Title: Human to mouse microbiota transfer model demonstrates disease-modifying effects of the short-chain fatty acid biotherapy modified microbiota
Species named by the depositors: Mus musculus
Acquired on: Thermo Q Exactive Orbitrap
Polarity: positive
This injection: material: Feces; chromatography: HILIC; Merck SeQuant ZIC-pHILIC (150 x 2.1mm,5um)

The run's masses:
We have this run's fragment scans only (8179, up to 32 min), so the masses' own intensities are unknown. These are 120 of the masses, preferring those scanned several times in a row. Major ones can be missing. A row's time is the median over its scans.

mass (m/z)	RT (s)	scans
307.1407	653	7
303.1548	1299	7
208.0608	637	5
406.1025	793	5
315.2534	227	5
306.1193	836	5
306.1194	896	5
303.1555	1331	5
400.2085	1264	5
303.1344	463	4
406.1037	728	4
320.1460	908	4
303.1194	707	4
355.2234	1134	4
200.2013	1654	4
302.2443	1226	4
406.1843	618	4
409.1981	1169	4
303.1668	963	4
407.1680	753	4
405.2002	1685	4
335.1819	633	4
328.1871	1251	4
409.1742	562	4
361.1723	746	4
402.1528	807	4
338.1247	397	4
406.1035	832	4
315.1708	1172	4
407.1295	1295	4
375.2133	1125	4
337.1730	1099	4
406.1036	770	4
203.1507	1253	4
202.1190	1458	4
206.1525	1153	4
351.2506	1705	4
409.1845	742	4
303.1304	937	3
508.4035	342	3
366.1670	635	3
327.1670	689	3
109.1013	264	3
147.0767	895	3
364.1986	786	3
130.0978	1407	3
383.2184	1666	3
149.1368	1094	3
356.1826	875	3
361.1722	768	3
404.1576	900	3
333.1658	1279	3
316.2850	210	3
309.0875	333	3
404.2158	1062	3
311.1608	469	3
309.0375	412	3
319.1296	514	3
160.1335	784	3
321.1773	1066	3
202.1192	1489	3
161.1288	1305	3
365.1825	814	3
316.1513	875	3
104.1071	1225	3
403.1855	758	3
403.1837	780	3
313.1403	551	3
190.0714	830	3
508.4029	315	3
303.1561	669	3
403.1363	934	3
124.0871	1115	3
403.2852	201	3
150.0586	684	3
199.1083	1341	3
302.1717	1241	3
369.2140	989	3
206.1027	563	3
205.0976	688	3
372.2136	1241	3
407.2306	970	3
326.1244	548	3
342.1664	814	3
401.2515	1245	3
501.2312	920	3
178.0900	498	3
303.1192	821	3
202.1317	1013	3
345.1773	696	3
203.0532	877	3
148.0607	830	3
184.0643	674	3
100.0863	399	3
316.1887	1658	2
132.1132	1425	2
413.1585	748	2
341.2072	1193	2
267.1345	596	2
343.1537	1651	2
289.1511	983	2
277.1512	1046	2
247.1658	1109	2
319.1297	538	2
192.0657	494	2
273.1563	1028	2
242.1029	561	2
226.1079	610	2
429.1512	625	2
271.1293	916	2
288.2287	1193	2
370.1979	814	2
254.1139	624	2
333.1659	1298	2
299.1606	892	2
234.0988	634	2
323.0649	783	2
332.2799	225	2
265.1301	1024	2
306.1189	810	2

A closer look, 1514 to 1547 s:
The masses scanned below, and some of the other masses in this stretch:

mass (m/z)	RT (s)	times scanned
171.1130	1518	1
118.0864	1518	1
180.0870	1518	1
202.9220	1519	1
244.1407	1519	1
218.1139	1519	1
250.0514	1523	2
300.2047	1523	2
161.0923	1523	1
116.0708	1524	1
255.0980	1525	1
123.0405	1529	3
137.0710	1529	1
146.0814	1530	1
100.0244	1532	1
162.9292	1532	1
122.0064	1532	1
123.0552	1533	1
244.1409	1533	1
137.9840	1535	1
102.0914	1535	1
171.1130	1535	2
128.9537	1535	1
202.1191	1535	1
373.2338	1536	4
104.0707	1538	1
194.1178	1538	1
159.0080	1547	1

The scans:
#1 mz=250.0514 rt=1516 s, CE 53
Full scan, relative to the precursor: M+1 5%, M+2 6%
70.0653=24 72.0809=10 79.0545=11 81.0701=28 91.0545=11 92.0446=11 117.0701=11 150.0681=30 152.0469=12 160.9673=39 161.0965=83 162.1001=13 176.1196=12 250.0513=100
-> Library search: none. No confident formula.

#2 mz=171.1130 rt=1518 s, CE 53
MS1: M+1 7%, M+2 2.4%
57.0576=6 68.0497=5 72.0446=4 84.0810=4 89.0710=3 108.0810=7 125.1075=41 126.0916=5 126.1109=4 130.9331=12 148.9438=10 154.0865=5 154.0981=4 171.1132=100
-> Composition C8H15N2O2+; not identified further. Estimated probability 0.99. Class: Carboxylic acids and derivatives.

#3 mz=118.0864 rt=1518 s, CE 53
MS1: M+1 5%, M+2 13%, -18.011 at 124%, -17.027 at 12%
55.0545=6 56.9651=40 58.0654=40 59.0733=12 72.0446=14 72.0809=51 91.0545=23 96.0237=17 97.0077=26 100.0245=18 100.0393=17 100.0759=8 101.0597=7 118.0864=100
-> Composition C5H12NO2+; not identified further. Estimated probability 1.00.

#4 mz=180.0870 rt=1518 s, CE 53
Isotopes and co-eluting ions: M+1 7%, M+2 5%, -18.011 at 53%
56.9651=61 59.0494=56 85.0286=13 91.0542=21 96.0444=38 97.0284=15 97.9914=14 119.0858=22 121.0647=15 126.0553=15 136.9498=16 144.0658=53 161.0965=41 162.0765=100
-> Likely formula C6H13NO5 ([M+H]+, ion C6H14NO5+). Estimated probability 0.98.

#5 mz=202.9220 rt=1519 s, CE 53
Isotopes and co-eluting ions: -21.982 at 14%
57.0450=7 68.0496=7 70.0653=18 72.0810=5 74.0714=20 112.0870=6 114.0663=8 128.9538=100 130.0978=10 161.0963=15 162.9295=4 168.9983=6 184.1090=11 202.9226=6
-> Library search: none. No confident formula.

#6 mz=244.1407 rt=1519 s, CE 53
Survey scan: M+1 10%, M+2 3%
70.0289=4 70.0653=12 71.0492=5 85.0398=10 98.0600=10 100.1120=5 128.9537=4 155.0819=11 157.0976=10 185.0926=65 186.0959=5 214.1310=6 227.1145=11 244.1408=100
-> Likely formula C9H17N5O3 ([M+H]+, ion C9H18N5O3+). Estimated probability 0.96.

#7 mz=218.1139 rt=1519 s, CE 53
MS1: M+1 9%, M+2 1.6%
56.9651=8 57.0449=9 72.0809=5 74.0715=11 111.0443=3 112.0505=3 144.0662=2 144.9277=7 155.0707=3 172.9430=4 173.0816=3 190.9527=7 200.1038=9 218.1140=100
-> Best ion formula, uncertain: C8H16N3O4+. Estimated probability 0.78.

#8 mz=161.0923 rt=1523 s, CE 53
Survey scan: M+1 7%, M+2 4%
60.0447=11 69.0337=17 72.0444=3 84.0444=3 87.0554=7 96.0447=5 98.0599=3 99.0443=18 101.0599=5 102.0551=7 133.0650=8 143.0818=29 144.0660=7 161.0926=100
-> Composition C6H13N2O3+; not identified further. Estimated probability 0.99.

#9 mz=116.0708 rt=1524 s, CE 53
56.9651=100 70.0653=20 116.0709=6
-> Composition C5H10NO2+; not identified further. May be an in-source fragment. Some main peaks are unassigned, so the spectrum may be mixed. The spectrum may be mixed.

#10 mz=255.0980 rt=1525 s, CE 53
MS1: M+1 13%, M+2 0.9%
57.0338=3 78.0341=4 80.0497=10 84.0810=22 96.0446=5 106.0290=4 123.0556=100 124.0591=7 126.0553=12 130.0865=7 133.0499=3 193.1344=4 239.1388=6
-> Formula C11H15N2O5, ion [M]+. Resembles Nicotinamide riboside (OCC1OC([n+]2cccc(C(N)=O)c2)C(O)C1O) but not peak for peak; possibly an isomer.

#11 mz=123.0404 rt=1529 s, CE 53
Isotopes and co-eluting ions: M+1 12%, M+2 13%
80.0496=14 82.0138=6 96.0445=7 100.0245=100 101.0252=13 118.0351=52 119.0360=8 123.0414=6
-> Reads as magnesium adduct ion (MgC4H7N2O+). Estimated probability 0.90.

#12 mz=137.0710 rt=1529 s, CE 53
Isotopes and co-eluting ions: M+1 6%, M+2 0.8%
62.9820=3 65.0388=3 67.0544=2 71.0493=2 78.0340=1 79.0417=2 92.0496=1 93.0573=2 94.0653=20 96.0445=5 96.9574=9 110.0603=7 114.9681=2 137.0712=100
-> [M]+ of C7H9N2O, probably 1-Methylnicotinamide, C[n+]1cccc(C(N)=O)c1. Estimated probability 0.87.
Structure candidates for C7H9N2O [M]+, most likely first: 1-Methylnicotinamide, C[n+]1cccc(C(N)=O)c1 (0.87) | something else (0.13)

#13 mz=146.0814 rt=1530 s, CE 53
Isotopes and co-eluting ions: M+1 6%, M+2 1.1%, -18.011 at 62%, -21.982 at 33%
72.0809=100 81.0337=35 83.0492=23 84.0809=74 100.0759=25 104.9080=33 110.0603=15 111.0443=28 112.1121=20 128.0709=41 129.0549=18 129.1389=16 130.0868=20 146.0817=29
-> Best ion formula, uncertain: C6H12NO3+. Estimated probability 0.81.

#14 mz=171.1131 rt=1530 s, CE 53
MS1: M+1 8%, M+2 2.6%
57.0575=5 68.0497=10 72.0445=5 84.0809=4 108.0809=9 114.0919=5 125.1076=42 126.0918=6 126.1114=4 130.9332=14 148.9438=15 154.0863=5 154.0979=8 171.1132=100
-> Composition C8H15N2O2+; not identified further. Estimated probability 0.99. Class: Carboxylic acids and derivatives.

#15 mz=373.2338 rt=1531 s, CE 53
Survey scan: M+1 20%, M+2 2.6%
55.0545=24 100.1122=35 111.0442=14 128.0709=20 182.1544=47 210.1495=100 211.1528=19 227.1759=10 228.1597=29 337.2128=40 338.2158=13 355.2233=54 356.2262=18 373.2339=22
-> Likely formula C18H32N2O6 ([M+H]+, ion C18H33N2O6+). Estimated probability 0.98.
Structure candidates for C18H32N2O6 [M+H]+, most likely first: O=C(O)CCCCC(=O)NCCCCCCNC(=O)CCCCC(=O)O (0.62) | something else (0.38)

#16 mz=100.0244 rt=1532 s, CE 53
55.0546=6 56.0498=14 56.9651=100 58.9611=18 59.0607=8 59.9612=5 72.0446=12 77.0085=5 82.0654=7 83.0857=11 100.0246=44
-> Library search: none. No confident formula. The spectrum may be mixed.

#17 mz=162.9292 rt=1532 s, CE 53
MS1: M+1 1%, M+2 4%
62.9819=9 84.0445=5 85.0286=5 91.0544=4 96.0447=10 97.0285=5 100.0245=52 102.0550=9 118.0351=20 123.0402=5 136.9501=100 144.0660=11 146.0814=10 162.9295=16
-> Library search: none. No confident formula.

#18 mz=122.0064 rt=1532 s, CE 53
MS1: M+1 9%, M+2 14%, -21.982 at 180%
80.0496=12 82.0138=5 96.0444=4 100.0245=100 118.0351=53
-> Reads as magnesium adduct ion (MgC2H5NO2Na+). Estimated probability 0.84.

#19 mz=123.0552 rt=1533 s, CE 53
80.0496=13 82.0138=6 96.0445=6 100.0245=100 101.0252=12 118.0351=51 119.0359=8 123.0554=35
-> Best ion formula, uncertain: C6H7N2O+. Some main peaks are unassigned, so the spectrum may be mixed. The spectrum may be mixed.

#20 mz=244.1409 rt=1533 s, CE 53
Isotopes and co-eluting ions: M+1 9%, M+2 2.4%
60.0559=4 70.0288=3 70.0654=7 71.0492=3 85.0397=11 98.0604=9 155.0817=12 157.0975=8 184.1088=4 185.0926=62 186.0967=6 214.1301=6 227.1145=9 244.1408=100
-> Likely formula C9H17N5O3 ([M+H]+, ion C9H18N5O3+). Estimated probability 0.96.

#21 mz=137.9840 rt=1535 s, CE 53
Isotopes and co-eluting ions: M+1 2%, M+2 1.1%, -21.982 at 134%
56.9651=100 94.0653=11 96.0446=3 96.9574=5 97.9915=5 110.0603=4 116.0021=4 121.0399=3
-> Likely inorganic or metal-containing ion. Estimated probability 0.80.

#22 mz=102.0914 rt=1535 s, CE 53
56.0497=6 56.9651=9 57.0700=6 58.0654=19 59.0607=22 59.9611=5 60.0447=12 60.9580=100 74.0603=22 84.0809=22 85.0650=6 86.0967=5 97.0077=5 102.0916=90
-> Composition C5H12NO+; not identified further. The spectrum may be mixed.

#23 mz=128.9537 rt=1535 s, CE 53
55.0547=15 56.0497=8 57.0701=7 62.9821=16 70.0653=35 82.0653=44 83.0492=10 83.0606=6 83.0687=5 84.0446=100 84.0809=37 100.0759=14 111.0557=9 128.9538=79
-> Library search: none. No confident formula.

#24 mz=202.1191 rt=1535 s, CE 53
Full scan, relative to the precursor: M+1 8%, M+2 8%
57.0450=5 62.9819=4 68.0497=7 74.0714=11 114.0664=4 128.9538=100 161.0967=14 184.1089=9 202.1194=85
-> Best ion formula, uncertain: C8H16N3O3+. Some main peaks are unassigned, so the spectrum may be mixed.

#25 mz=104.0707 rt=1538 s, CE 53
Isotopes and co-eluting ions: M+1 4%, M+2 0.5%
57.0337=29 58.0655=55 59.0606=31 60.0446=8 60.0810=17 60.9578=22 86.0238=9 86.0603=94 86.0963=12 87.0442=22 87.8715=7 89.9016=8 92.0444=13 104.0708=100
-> Likely formula C4H9NO2 ([M+H]+, ion C4H10NO2+). Estimated probability 0.93.

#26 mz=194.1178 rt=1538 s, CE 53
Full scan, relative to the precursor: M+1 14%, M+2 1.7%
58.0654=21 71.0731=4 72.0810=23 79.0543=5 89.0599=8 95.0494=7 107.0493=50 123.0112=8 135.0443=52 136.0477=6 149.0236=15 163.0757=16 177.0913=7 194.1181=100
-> Likely formula C11H15NO2 ([M+H]+, ion C11H16NO2+). Estimated probability 0.85.
Structure candidates for C11H15NO2 [M+H]+, most likely first: 3,4-Methylenedioxy-N-methylamphetamine (MDMA), CNC(C)Cc1ccc2c(c1)OCO2 (0.17) | something else (0.83)

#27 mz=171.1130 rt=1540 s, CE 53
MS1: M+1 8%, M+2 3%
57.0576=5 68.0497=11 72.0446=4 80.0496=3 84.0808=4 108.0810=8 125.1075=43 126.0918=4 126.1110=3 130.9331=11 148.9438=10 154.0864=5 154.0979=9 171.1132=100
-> Composition C8H15N2O2+; not identified further. Estimated probability 0.99.

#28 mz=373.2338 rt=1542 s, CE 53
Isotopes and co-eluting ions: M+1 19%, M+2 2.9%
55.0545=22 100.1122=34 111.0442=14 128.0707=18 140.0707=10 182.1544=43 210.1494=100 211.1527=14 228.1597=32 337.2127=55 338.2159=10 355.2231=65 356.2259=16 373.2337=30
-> Likely formula C18H32N2O6 ([M+H]+, ion C18H33N2O6+). Estimated probability 0.98.
Structure candidates for C18H32N2O6 [M+H]+, most likely first: O=C(O)CCCCC(=O)NCCCCCCNC(=O)CCCCC(=O)O (0.62) | something else (0.38)

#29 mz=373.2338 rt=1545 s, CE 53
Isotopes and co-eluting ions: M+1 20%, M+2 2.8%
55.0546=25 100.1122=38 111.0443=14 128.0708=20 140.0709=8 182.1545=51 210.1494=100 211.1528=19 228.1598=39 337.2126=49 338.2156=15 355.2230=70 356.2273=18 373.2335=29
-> Likely formula C18H32N2O6 ([M+H]+, ion C18H33N2O6+). Estimated probability 0.98.
Structure candidates for C18H32N2O6 [M+H]+, most likely first: O=C(O)CCCCC(=O)NCCCCCCNC(=O)CCCCC(=O)O (0.62) | something else (0.38)

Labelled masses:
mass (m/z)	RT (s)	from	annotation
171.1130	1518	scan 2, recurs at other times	C8H15N2O2+ (perhaps background, or a peak's tail)
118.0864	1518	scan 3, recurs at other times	C5H12NO2+ (perhaps background, or a peak's tail)
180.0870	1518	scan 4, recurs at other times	probably C6H13NO5 [M+H]+ (perhaps background, or a peak's tail)
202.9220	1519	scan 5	unknown
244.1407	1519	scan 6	probably C9H17N5O3 [M+H]+
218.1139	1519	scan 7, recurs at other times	tentatively C8H16N3O4+ (perhaps background, or a peak's tail)
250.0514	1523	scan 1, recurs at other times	unknown (perhaps background, or a peak's tail)
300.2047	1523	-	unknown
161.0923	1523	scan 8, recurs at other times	C6H13N2O3+ (perhaps background, or a peak's tail)
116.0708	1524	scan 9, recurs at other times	probably C5H10NO2+ (the spectrum may be mixed) (perhaps background, or a peak's tail)
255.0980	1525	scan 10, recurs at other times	tentatively Nicotinamide riboside or an isomer, C11H15N2O5 [M]+ (perhaps background, or a peak's tail)
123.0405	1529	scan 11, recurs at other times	probably a magnesium adduct ion (perhaps background, or a peak's tail)
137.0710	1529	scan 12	likely 1-Methylnicotinamide, C7H9N2O [M]+
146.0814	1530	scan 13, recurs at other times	tentatively C6H12NO3+ (perhaps background, or a peak's tail)
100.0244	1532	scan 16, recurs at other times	unknown (perhaps background, or a peak's tail)
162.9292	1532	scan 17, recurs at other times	unknown (perhaps background, or a peak's tail)
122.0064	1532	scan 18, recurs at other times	probably a magnesium adduct ion (perhaps background, or a peak's tail)
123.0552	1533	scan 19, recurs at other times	tentatively C6H7N2O+ (the spectrum may be mixed) (perhaps background, or a peak's tail)
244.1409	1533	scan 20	probably C9H17N5O3 [M+H]+
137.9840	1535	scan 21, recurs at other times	probably an inorganic or metal-containing ion (perhaps background, or a peak's tail)
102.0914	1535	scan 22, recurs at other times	probably C5H12NO+ (the spectrum may be mixed) (perhaps background, or a peak's tail)
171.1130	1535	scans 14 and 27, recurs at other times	C8H15N2O2+ (perhaps background, or a peak's tail)
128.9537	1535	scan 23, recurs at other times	unknown (perhaps background, or a peak's tail)
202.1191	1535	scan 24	tentatively C8H16N3O3+ (the spectrum may be mixed)
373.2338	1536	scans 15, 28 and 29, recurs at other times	probably C18H32N2O6 [M+H]+ (perhaps background, or a peak's tail)
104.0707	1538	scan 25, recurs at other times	probably C4H9NO2 [M+H]+ (perhaps background, or a peak's tail)
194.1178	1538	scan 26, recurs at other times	probably C11H15NO2 [M+H]+ (perhaps background, or a peak's tail)
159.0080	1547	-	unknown